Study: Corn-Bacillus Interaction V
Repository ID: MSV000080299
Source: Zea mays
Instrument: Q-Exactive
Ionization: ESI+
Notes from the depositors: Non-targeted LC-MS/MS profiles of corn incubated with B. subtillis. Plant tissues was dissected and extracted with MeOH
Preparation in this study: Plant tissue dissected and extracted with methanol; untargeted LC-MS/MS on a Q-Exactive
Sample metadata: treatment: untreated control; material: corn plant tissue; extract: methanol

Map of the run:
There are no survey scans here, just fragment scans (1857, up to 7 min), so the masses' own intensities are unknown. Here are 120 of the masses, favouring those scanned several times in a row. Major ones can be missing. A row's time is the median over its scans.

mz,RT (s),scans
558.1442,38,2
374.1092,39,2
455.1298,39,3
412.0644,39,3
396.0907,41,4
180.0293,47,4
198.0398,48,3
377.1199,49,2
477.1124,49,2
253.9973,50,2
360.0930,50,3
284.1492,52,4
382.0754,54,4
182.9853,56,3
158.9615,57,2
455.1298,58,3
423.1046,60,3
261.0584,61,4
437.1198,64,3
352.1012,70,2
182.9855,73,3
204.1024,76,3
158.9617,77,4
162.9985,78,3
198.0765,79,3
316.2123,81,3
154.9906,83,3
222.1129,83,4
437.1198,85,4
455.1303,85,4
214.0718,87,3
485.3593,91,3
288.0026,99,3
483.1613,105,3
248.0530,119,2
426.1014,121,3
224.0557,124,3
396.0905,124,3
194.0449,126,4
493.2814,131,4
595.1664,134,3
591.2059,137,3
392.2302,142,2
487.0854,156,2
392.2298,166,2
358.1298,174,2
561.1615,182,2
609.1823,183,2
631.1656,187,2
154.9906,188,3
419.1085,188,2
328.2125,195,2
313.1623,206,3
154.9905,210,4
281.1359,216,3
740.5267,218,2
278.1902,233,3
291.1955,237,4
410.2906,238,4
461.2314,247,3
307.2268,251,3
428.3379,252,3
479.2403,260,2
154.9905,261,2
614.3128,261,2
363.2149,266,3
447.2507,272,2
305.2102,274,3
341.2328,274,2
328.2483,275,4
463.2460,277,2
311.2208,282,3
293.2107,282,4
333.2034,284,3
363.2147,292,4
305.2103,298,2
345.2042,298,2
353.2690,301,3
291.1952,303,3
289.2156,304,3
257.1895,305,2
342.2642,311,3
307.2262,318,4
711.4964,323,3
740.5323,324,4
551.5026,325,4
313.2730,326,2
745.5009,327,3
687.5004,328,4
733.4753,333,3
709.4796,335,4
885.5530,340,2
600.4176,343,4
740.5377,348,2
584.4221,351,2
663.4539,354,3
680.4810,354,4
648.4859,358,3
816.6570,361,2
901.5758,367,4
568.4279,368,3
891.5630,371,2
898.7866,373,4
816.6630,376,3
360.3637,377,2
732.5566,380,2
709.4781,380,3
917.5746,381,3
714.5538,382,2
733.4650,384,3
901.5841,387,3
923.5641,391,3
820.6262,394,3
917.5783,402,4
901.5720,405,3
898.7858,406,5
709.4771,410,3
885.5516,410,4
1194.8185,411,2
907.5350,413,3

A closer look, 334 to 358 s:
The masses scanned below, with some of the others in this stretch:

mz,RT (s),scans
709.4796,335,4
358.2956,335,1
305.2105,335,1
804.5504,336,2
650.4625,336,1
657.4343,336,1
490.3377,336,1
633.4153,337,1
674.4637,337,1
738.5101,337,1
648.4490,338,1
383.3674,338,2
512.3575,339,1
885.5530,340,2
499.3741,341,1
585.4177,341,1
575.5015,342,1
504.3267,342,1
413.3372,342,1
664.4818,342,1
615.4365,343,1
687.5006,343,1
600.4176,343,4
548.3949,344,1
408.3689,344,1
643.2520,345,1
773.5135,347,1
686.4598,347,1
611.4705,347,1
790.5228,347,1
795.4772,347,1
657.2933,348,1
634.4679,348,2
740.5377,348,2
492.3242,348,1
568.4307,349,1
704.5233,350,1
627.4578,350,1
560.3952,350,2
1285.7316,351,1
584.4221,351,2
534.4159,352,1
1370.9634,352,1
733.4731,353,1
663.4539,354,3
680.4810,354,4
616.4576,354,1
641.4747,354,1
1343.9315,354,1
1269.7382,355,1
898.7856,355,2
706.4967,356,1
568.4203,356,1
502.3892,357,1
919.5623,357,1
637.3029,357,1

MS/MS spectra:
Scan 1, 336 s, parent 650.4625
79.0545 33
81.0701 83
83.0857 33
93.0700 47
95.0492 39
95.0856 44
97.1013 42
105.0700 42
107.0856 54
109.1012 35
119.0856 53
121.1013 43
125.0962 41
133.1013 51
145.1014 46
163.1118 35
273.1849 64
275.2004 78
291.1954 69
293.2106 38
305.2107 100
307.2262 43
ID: Best ion formula, uncertain: C37H64NO8+. This scan alone may not settle the call.
Assigned peaks:
  79.0545 = C6H7+
  81.0701 = C6H9+
  83.0857 = C6H11+
  93.0700 = C7H9+
  95.0492 = C6H7O+
  95.0856 = C7H11+
  97.1013 = C7H13+
  105.0700 = C8H9+
  107.0856 = C8H11+
  109.1012 = C8H13+
  119.0856 = C9H11+
  121.1013 = C9H13+
  125.0962 = C8H13O+
  133.1013 = C10H13+
  145.1014 = C11H13+
  163.1118 = C11H15O+
  273.1849 = C18H25O2+
  275.2004 = C18H27O2+
  291.1954 = C18H27O3+
  293.2106 = C18H29O3+
  305.2107 = C19H29O3+
  307.2262 = C19H31O3+

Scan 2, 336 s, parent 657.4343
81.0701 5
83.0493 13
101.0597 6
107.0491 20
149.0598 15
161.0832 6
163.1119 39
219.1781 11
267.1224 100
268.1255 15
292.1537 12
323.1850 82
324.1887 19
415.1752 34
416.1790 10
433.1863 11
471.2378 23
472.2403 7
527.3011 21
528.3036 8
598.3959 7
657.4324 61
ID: Tentatively CC(C)(C)c1cc(CCC(=O)OCC(CO)(CO)COC(=O)CCc2cc(C(C)(C)C)c(O)c(C(C)(C)C)c2)cc(C(C)(C)C)c1O (C39H60O8, [M+H]+).
Ranked candidates for C39H60O8 [M+H]+:
  CC(C)(C)c1cc(CCC(=O)OCC(CO)(CO)COC(=O)CCc2cc(C(C)(C)C)c(O)c(C(C)(C)C)c2)cc(C(C)(C)C)c1O (0.63)
  CC(C)(C)c1cc(CCC(=O)OCC(C)(COC(=O)CCc2cc(C(C)(C)C)c(O)c(C(C)(C)C)c2)C(O)O)cc(C(C)(C)C)c1O (0.07)
  something else (0.30)
Assigned peaks:
  81.0701 = C6H9+
  83.0493 = C5H7O+
  101.0597 = C5H9O2+
  107.0491 = C7H7O+
  149.0598 = C9H9O2+
  163.1119 = C11H15O+
  267.1224 = C14H19O5+
  323.1850 = C18H27O5+
  415.1752 = C23H27O7+
  433.1863 = C23H29O8+
  471.2378 = C27H35O7+
  527.3011 = C31H43O7+
  657.4324 = precursor

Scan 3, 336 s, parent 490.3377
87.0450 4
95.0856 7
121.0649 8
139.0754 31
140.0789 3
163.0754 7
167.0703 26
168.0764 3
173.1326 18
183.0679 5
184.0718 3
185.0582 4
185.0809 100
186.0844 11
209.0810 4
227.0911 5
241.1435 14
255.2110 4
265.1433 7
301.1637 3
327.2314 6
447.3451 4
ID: Ion C25H48NO8+, likely [M+NH4]+ of C25H44O8; structure open.
Assigned peaks:
  87.0450 = C4H7O2+
  95.0856 = C7H11+
  121.0649 = C8H9O+
  139.0754 = C8H11O2+
  163.0754 = C10H11O2+
  167.0703 = C9H11O3+
  173.1326 = C13H17+
  185.0809 = C9H13O4+
  209.0810 = C11H13O4+
  227.0911 = C11H15O5+
  241.1435 = C13H21O4+
  265.1433 = C15H21O4+
  327.2314 = C22H31O2+

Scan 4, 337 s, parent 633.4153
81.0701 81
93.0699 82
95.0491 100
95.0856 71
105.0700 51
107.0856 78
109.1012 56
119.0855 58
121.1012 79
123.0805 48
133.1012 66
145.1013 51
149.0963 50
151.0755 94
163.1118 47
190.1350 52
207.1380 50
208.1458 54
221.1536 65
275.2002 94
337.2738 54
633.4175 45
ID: Best ion formula, uncertain: C31H62NaO11+. Another ion of the same compound would help confirm this.
Assigned peaks:
  81.0701 = C6H9+
  93.0699 = C7H9+
  95.0491 = C6H7O+
  95.0856 = C7H11+
  105.0700 = C8H9+
  107.0856 = C8H11+
  109.1012 = C8H13+
  119.0855 = C9H11+
  121.1012 = C9H13+
  123.0805 = C8H11O+
  133.1012 = C10H13+
  145.1013 = C11H13+
  149.0963 = C10H13O+
  151.0755 = C9H11O2+
  163.1118 = C11H15O+
  190.1350 = C13H18O+•
  207.1380 = C13H19O2+
  208.1458 = C13H20O2+•
  221.1536 = C14H21O2+
  275.2002 = C18H27O2+
  337.2738 = C21H37O3+
  633.4175 = precursor

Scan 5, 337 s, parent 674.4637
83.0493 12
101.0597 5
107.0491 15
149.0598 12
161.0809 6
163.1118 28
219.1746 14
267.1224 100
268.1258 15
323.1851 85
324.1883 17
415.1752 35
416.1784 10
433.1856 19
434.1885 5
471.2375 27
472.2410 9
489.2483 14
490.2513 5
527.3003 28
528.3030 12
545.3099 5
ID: Appears at about the same time as scan 2, and the two masses fit one molecule, C39H60O8, as [M+H]+ there and [M+NH4]+ here. [M+NH4]+ of C39H60O8, probably CC(C)(C)c1cc(CCC(=O)OCC(CO)(CO)COC(=O)CCc2cc(C(C)(C)C)c(O)c(C(C)(C)C)c2)cc(C(C)(C)C)c1O.
Ranked candidates for C39H60O8 [M+NH4]+:
  CC(C)(C)c1cc(CCC(=O)OCC(CO)(CO)COC(=O)CCc2cc(C(C)(C)C)c(O)c(C(C)(C)C)c2)cc(C(C)(C)C)c1O (0.76)
  something else (0.24)
Assigned peaks:
  83.0493 = C5H7O+
  101.0597 = C5H9O2+
  107.0491 = C7H7O+ hydroxybenzyl
  149.0598 = C9H9O2+
  161.0809 = C7H13O4+
  163.1118 = C11H15O+
  219.1746 = C15H23O+ from *Cc1cc(C(C)(C)C)c(O)c(C(C)(C)C)c1
  267.1224 = C14H19O5+
  323.1851 = C18H27O5+
  433.1856 = C23H29O8+
  489.2483 = C27H37O8+
  545.3099 = C31H45O8+

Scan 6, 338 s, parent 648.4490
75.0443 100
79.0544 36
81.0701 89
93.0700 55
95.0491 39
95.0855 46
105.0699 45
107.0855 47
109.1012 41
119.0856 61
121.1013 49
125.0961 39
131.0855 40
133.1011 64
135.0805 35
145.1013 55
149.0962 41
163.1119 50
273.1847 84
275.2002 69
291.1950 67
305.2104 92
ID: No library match. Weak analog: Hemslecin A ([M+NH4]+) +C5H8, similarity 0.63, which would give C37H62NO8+. Tentative formulas, best first: C37H62NO8+, score 0.24. Fragments with one fitting formula: 145.1013 C11H13+, 133.1011 C10H13+, 131.0855 C10H11+, 121.1013 C9H13+, 119.0856 C9H11+, 109.1012 C8H13+, 107.0855 C8H11+, 105.0699 C8H9+, 95.0855 C7H11+, 93.0700 C7H9+, 81.0701 C6H9+, 79.0544 C6H7+, 75.0443 C3H7O2+.

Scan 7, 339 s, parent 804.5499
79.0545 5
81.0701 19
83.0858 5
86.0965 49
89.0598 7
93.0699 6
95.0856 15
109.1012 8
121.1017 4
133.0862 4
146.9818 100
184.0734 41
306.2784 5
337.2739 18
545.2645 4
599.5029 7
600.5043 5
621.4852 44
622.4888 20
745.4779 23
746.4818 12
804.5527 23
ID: Best ion formula, uncertain: C44H80NNaO8P+.
Assigned peaks:
  79.0545 = C6H7+
  81.0701 = C6H9+
  83.0858 = C6H11+
  86.0965 = C5H12N+
  93.0699 = C7H9+
  95.0856 = C7H11+
  109.1012 = C8H13+
  121.1017 = C9H13+
  146.9818 = C2H5NaO4P+
  337.2739 = C21H37O3+
  745.4779 = C41H71NaO8P+ (loss of C3H9N)
  746.4818 = C41H72NaO8P+•
  804.5527 = precursor

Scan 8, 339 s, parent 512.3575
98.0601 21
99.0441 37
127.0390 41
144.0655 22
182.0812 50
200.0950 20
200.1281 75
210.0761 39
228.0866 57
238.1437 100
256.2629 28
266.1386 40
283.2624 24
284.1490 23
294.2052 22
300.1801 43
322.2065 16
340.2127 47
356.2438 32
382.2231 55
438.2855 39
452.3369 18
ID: Best ion formula, uncertain: C28H50NO7+.
Assigned peaks:
  98.0601 = C5H8NO+
  99.0441 = C5H7O2+
  127.0390 = C6H7O3+
  144.0655 = C6H10NO3+
  182.0812 = C9H12NO3+
  200.1281 = C10H18NO3+
  210.0761 = C10H12NO4+
  228.0866 = C10H14NO5+
  238.1437 = C13H20NO3+
  256.2629 = C16H34NO+
  266.1386 = C14H20NO4+
  283.2624 = C18H35O2+
  284.1490 = C14H22NO5+
  294.2052 = C17H28NO3+
  300.1801 = C15H26NO5+
  340.2127 = C18H30NO5+
  356.2438 = C19H34NO5+
  382.2231 = C20H32NO6+
  438.2855 = C24H40NO6+ (loss of C4H10O)
  452.3369 = C26H46NO5+ (loss of C2H4O2)

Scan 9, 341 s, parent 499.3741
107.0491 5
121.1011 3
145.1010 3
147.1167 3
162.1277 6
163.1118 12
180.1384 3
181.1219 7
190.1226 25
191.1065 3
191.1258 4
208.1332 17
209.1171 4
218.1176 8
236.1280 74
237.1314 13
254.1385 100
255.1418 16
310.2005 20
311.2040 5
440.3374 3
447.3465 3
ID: Best ion formula, uncertain: C27H51N2O6+.
Assigned peaks:
  107.0491 = C7H7O+
  162.1277 = C11H16N+
  163.1118 = C11H15O+
  181.1219 = C11H17O2+
  190.1226 = C12H16NO+
  208.1332 = C12H18NO2+
  218.1176 = C13H16NO2+
  236.1280 = C13H18NO3+
  254.1385 = C13H20NO4+
  310.2005 = C17H28NO4+

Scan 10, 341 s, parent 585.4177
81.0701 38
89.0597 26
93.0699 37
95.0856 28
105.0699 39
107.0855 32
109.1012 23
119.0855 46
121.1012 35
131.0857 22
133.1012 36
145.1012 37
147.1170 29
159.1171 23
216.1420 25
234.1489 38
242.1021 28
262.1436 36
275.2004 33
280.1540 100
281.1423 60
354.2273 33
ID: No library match. No confident formula. Fragments with one fitting formula: 159.1171 C12H15+, 147.1170 C11H15+, 145.1012 C11H13+, 133.1012 C10H13+, 131.0857 C10H11+, 121.1012 C9H13+, 119.0855 C9H11+, 109.1012 C8H13+, 107.0855 C8H11+, 105.0699 C8H9+, 95.0856 C7H11+, 93.0699 C7H9+, 89.0597 C4H9O2+, 81.0701 C6H9+.

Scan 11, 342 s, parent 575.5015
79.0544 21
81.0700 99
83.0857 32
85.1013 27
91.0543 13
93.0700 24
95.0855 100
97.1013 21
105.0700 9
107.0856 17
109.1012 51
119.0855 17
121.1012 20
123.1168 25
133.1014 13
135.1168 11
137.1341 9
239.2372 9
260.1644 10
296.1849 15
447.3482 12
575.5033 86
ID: Best ion formula, uncertain: C37H67O4+. The call may need more than this one scan.
Assigned peaks:
  79.0544 = C6H7+
  81.0700 = C6H9+
  83.0857 = C6H11+
  85.1013 = C6H13+
  91.0543 = C7H7+
  93.0700 = C7H9+
  95.0855 = C7H11+
  97.1013 = C7H13+
  105.0700 = C8H9+
  107.0856 = C8H11+
  109.1012 = C8H13+
  119.0855 = C9H11+
  121.1012 = C9H13+
  123.1168 = C9H15+
  133.1014 = C10H13+
  135.1168 = C10H15+
  239.2372 = C16H31O+
  447.3482 = C28H47O4+
  575.5033 = precursor

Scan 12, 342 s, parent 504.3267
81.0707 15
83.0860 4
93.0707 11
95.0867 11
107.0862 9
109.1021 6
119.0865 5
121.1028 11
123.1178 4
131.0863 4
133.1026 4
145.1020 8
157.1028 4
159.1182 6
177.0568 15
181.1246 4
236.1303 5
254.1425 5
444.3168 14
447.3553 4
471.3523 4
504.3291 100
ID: Best ion formula, uncertain: C27H47NNaO6+. This scan alone may not settle the call.
Assigned peaks:
  81.0707 = C6H9+
  83.0860 = C6H11+
  93.0707 = C7H9+
  107.0862 = C8H11+
  109.1021 = C8H13+
  119.0865 = C9H11+
  123.1178 = C9H15+
  131.0863 = C10H11+
  145.1020 = C11H13+
  177.0568 = C13H7N+•
  504.3291 = precursor

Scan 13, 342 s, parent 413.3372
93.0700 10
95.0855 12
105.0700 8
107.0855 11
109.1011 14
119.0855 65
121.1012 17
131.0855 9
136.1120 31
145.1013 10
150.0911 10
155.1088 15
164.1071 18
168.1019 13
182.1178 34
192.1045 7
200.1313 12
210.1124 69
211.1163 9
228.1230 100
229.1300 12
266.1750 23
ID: Best ion formula, uncertain: C23H45N2O4+.
Assigned peaks:
  93.0700 = C7H9+
  95.0855 = C7H11+
  105.0700 = C8H9+
  107.0855 = C8H11+
  109.1011 = C8H13+
  119.0855 = C9H11+
  121.1012 = C9H13+
  131.0855 = C10H11+
  136.1120 = C9H14N+
  145.1013 = C11H13+
  150.0911 = C9H12NO+
  164.1071 = C10H14NO+
  168.1019 = C9H14NO2+
  182.1178 = C10H16NO2+
  200.1313 = C13H16N2+•
  210.1124 = C11H16NO3+
  228.1230 = C11H18NO4+

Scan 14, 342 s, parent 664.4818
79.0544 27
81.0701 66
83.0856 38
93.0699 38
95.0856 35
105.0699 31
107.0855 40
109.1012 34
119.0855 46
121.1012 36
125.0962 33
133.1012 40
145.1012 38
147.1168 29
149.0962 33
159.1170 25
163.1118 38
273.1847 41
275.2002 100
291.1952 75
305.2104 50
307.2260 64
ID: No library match. Tentative formulas, best first: C38H66NO8+, score 0.20; C35H70NO8S+, score 0.14. Fragments with one fitting formula: 159.1170 C12H15+, 147.1168 C11H15+, 145.1012 C11H13+, 133.1012 C10H13+, 121.1012 C9H13+, 119.0855 C9H11+, 109.1012 C8H13+, 107.0855 C8H11+, 105.0699 C8H9+, 95.0856 C7H11+, 93.0699 C7H9+, 83.0856 C6H11+, 81.0701 C6H9+, 79.0544 C6H7+.

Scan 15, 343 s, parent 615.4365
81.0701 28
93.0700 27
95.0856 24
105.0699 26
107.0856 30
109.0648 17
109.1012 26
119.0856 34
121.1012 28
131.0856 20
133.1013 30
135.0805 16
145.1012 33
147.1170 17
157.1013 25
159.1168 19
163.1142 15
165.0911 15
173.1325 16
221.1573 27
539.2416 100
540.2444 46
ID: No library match. No confident formula. Fragments with one fitting formula: 173.1325 C13H17+, 159.1168 C12H15+, 157.1013 C12H13+, 147.1170 C11H15+, 145.1012 C11H13+, 133.1013 C10H13+, 131.0856 C10H11+, 121.1012 C9H13+, 119.0856 C9H11+, 109.1012 C8H13+, 107.0856 C8H11+, 105.0699 C8H9+, 95.0856 C7H11+, 93.0700 C7H9+, 81.0701 C6H9+.

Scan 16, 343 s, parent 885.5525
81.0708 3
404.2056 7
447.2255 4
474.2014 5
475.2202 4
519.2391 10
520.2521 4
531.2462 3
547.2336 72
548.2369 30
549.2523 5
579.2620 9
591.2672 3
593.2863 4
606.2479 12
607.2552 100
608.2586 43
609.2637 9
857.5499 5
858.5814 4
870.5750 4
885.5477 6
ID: Ion C55H73N4O6+, likely [M+H]+ of C55H72N4O6; structure open.
Assigned peaks:
  474.2014 = C27H28N3O5+
  475.2202 = C28H31N2O5+
  519.2391 = C32H31N4O3+
  547.2336 = C33H31N4O4+
  549.2523 = C33H33N4O4+
  579.2620 = C34H35N4O5+
  606.2479 = C35H34N4O6+•
  607.2552 = C35H35N4O6+
  885.5477 = precursor

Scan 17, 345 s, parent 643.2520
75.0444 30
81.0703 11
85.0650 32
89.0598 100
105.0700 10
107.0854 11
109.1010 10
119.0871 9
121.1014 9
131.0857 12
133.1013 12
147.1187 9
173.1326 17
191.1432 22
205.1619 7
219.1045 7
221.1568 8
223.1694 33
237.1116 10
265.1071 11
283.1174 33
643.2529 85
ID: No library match. No confident formula. Fragments with one fitting formula: 173.1326 C13H17+, 133.1013 C10H13+, 131.0857 C10H11+, 121.1014 C9H13+, 109.1010 C8H13+, 107.0854 C8H11+, 105.0700 C8H9+, 89.0598 C4H9O2+, 81.0703 C6H9+, 75.0444 C3H7O2+.

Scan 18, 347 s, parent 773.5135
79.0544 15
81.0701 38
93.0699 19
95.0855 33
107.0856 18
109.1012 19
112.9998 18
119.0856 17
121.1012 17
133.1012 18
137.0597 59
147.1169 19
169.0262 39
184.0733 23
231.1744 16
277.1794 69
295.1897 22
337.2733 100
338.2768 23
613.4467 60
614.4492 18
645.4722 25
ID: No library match. No confident formula. Fragments with one fitting formula: 147.1169 C11H15+, 133.1012 C10H13+, 121.1012 C9H13+, 119.0856 C9H11+, 109.1012 C8H13+, 107.0856 C8H11+, 95.0855 C7H11+, 93.0699 C7H9+, 81.0701 C6H9+, 79.0544 C6H7+.

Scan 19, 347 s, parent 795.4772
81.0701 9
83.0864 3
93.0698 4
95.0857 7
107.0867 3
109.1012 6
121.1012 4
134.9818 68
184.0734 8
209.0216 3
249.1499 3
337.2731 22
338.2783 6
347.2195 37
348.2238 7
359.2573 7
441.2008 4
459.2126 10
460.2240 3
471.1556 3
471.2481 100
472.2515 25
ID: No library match. No confident formula. Fragments with one fitting formula: 109.1012 C8H13+, 95.0857 C7H11+, 81.0701 C6H9+.

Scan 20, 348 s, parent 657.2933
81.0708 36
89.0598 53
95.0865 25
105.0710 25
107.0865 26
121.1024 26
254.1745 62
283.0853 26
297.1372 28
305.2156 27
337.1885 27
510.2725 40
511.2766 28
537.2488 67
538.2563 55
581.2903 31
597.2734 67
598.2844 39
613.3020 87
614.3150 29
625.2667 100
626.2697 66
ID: Ion C36H41N4O8+, likely [M+H]+ of C36H40N4O8; structure open.
Ranked candidates for C36H40N4O8 [M+H]+:
  Cc1c2[nH]c(c1CCC(=O)O)C=c1[nH]c(c(CCC(=O)O)c1C)=Cc1[nH]c(c(CCC(=O)O)c1C)C=c1[nH]c(c(CCC(=O)O)c1C)=C2 (0.43)
  COC(=O)Cc1c(CC(=O)OC)c2cc3nc(cc4[nH]c(cc5nc(cc1[nH]2)C(C)(C)C=5)c(CC(=O)OC)c4CC(=O)OC)C(C)(C)C=3 (0.12)
  Cc1c2[nH]c(c1CCC(=O)O)C=c1[nH]c(c(CCC(=O)O)c1C)=Cc1[nH]c(c(C)c1CCC(=O)O)C=c1[nH]c(c(CCC(=O)O)c1C)=C2 (0.04)
  something else (0.41)
Assigned peaks:
  81.0708 = C6H9+
  95.0865 = C7H11+
  107.0865 = C8H11+
  254.1745 = C14H24NO3+
  283.0853 = C19H11N2O+
  297.1372 = C21H17N2+
  305.2156 = C22H27N+•
  581.2903 = C35H39N3O5+•
  597.2734 = C34H37N4O6+ (loss of C2H4O2)
  613.3020 = C35H41N4O6+ (loss of CO2)
  625.2667 = C35H37N4O7+ (loss of CH4O)

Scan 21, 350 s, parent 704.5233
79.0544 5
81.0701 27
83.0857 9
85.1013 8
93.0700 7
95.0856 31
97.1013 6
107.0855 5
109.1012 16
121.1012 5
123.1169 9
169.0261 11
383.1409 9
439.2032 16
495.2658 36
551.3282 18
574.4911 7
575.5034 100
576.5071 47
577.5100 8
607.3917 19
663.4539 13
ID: Ion C38H75NO8P+, likely [M+NH4]+ of C38H71O8P; structure open.
Assigned peaks:
  79.0544 = C6H7+
  81.0701 = C6H9+
  83.0857 = C6H11+
  85.1013 = C6H13+
  93.0700 = C7H9+
  95.0856 = C7H11+
  97.1013 = C7H13+
  107.0855 = C8H11+
  109.1012 = C8H13+
  121.1012 = C9H13+
  123.1169 = C9H15+
  169.0261 = C4H10O5P+
  575.5034 = C37H67O4+

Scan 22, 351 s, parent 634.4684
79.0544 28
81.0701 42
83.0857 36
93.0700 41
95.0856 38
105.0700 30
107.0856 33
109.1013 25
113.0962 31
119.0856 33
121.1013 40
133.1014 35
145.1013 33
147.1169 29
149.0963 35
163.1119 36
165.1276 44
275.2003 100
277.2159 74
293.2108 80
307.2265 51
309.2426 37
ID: Best ion formula, uncertain: C37H64NO7+.
Assigned peaks:
  79.0544 = C6H7+
  81.0701 = C6H9+
  83.0857 = C6H11+
  93.0700 = C7H9+
  95.0856 = C7H11+
  105.0700 = C8H9+
  107.0856 = C8H11+
  109.1013 = C8H13+
  113.0962 = C7H13O+
  119.0856 = C9H11+
  121.1013 = C9H13+
  133.1014 = C10H13+
  145.1013 = C11H13+
  147.1169 = C11H15+
  149.0963 = C10H13O+
  163.1119 = C11H15O+
  165.1276 = C11H17O+
  275.2003 = C18H27O2+
  277.2159 = C18H29O2+
  293.2108 = C18H29O3+
  307.2265 = C19H31O3+
  309.2426 = C19H33O3+

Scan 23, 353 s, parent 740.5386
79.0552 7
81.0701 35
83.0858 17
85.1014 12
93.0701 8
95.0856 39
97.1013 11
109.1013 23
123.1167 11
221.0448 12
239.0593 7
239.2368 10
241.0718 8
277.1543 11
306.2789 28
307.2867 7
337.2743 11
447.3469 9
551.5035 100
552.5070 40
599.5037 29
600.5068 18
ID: Best ion formula, uncertain: C38H79NO10P+. This scan alone may not settle the call.
Assigned peaks:
  79.0552 = C6H7+
  81.0701 = C6H9+
  83.0858 = C6H11+
  85.1014 = C6H13+
  93.0701 = C7H9+
  95.0856 = C7H11+
  97.1013 = C7H13+
  109.1013 = C8H13+
  123.1167 = C9H15+
  221.0448 = C11H9O5+
  239.2368 = C16H31O+
  241.0718 = C11H13O6+
  306.2789 = C20H36NO+
  337.2743 = C21H37O3+
  551.5035 = C35H67O4+

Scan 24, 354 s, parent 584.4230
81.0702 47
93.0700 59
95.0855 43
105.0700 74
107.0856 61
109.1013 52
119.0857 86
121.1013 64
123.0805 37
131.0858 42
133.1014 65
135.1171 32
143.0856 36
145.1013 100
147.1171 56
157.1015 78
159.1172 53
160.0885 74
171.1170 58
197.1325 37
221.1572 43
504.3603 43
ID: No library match. No confident formula. Fragments with one fitting formula: 171.1170 C13H15+, 159.1172 C12H15+, 157.1015 C12H13+, 147.1171 C11H15+, 145.1013 C11H13+, 143.0856 C11H11+, 135.1171 C10H15+, 133.1014 C10H13+, 131.0858 C10H11+, 121.1013 C9H13+, 119.0857 C9H11+, 109.1013 C8H13+, 107.0856 C8H11+, 105.0700 C8H9+, 95.0855 C7H11+, 93.0700 C7H9+, 81.0702 C6H9+.

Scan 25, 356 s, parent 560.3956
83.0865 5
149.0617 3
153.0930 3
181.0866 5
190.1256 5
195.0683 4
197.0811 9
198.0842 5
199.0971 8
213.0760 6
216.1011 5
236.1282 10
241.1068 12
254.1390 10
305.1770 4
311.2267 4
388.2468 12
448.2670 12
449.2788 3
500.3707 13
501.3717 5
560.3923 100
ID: Best ion formula, uncertain: C31H55NNaO6+. This scan alone may not settle the call.
Assigned peaks:
  83.0865 = C6H11+
  181.0866 = C10H13O3+
  195.0683 = C13H9NO+•
  197.0811 = C10H13O4+
  199.0971 = C10H15O4+
  213.0760 = C10H13O5+
  216.1011 = C13H14NO2+
  236.1282 = C13H18NO3+
  241.1068 = C12H17O5+
  254.1390 = C13H20NO4+
  388.2468 = C21H35NNaO4+
  448.2670 = C23H39NNaO6+
  500.3707 = C29H51NNaO4+ (loss of C2H4O2)
  560.3923 = precursor

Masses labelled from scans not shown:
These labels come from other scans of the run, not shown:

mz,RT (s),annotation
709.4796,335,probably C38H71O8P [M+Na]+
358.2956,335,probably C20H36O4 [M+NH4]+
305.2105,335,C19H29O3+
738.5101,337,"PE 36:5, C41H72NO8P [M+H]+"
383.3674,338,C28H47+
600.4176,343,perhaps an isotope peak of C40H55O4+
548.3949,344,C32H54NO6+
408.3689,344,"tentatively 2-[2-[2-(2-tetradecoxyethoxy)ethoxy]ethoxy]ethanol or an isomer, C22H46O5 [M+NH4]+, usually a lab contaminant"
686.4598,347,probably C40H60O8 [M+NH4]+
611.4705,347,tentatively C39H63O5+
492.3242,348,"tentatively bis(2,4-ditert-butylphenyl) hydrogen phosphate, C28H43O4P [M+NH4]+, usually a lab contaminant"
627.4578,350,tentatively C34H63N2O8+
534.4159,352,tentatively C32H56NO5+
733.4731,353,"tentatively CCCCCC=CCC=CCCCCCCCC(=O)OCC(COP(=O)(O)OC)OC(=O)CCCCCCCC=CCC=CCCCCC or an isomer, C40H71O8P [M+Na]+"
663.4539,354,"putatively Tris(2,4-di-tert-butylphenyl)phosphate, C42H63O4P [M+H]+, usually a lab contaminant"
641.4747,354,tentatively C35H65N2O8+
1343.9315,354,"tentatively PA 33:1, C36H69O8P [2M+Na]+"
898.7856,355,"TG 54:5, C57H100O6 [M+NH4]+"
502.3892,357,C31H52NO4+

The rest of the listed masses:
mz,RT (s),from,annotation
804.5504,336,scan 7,tentatively C44H80NNaO8P+
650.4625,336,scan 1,tentatively C37H64NO8+
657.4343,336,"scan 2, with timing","probably [M+H]+ of the molecule that gives 674.4637 (C39H60O8), usually a lab contaminant"
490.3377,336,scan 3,probably C25H44O8 [M+NH4]+
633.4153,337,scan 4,tentatively C31H62NaO11+
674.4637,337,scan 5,"likely CC(C)(C)c1cc(CCC(=O)OCC(CO)(CO)COC(=O)CCc2cc(C(C)(C)C)c(O)c(C(C)(C)C)c2)cc(C(C)(C)C)c1O, C39H60O8 [M+NH4]+, usually a lab contaminant"
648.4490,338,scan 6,unlabelled
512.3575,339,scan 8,tentatively C28H50NO7+
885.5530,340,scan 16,probably C55H72N4O6 [M+H]+
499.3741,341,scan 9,tentatively C27H51N2O6+
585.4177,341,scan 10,unlabelled
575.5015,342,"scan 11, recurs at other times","tentatively C37H67O4+ (perhaps background, or a peak's tail)"
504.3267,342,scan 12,tentatively C27H47NNaO6+
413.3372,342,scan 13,tentatively C23H45N2O4+
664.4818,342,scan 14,unlabelled
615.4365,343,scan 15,unlabelled
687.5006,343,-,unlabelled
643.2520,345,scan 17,unlabelled
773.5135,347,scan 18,unlabelled
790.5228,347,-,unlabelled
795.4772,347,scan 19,unlabelled
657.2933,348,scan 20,probably C36H40N4O8 [M+H]+
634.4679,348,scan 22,tentatively C37H64NO7+
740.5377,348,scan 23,tentatively C38H79NO10P+
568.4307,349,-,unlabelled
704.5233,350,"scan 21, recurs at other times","probably C38H71O8P [M+NH4]+ (perhaps background, or a peak's tail)"
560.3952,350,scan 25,tentatively C31H55NNaO6+
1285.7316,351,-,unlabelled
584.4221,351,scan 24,unlabelled
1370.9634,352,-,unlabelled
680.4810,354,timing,"probably [M+NH4]+ of the molecule that gives 663.4539 (putatively Tris(2,4-di-tert-butylphenyl)phosphate), usually a lab contaminant"
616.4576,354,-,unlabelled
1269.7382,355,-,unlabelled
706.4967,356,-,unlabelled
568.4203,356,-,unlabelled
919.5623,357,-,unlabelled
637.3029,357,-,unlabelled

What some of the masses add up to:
- At 337 s, 2 masses probably come from one molecule, likely CC(C)(C)c1cc(CCC(=O)OCC(CO)(CO)COC(=O)CCc2cc(C(C)(C)C)c(O)c(C(C)(C)C)c2)cc(C(C)(C)C)c1O (C39H60O8), usually a lab contaminant: 674.4637 [M+NH4]+ and 657.4343 [M+H]+.
- At 354 s, 2 masses probably come from one molecule, putatively Tris(2,4-di-tert-butylphenyl)phosphate (C42H63O4P), usually a lab contaminant: 663.4539 [M+H]+ and 680.4810 [M+NH4]+.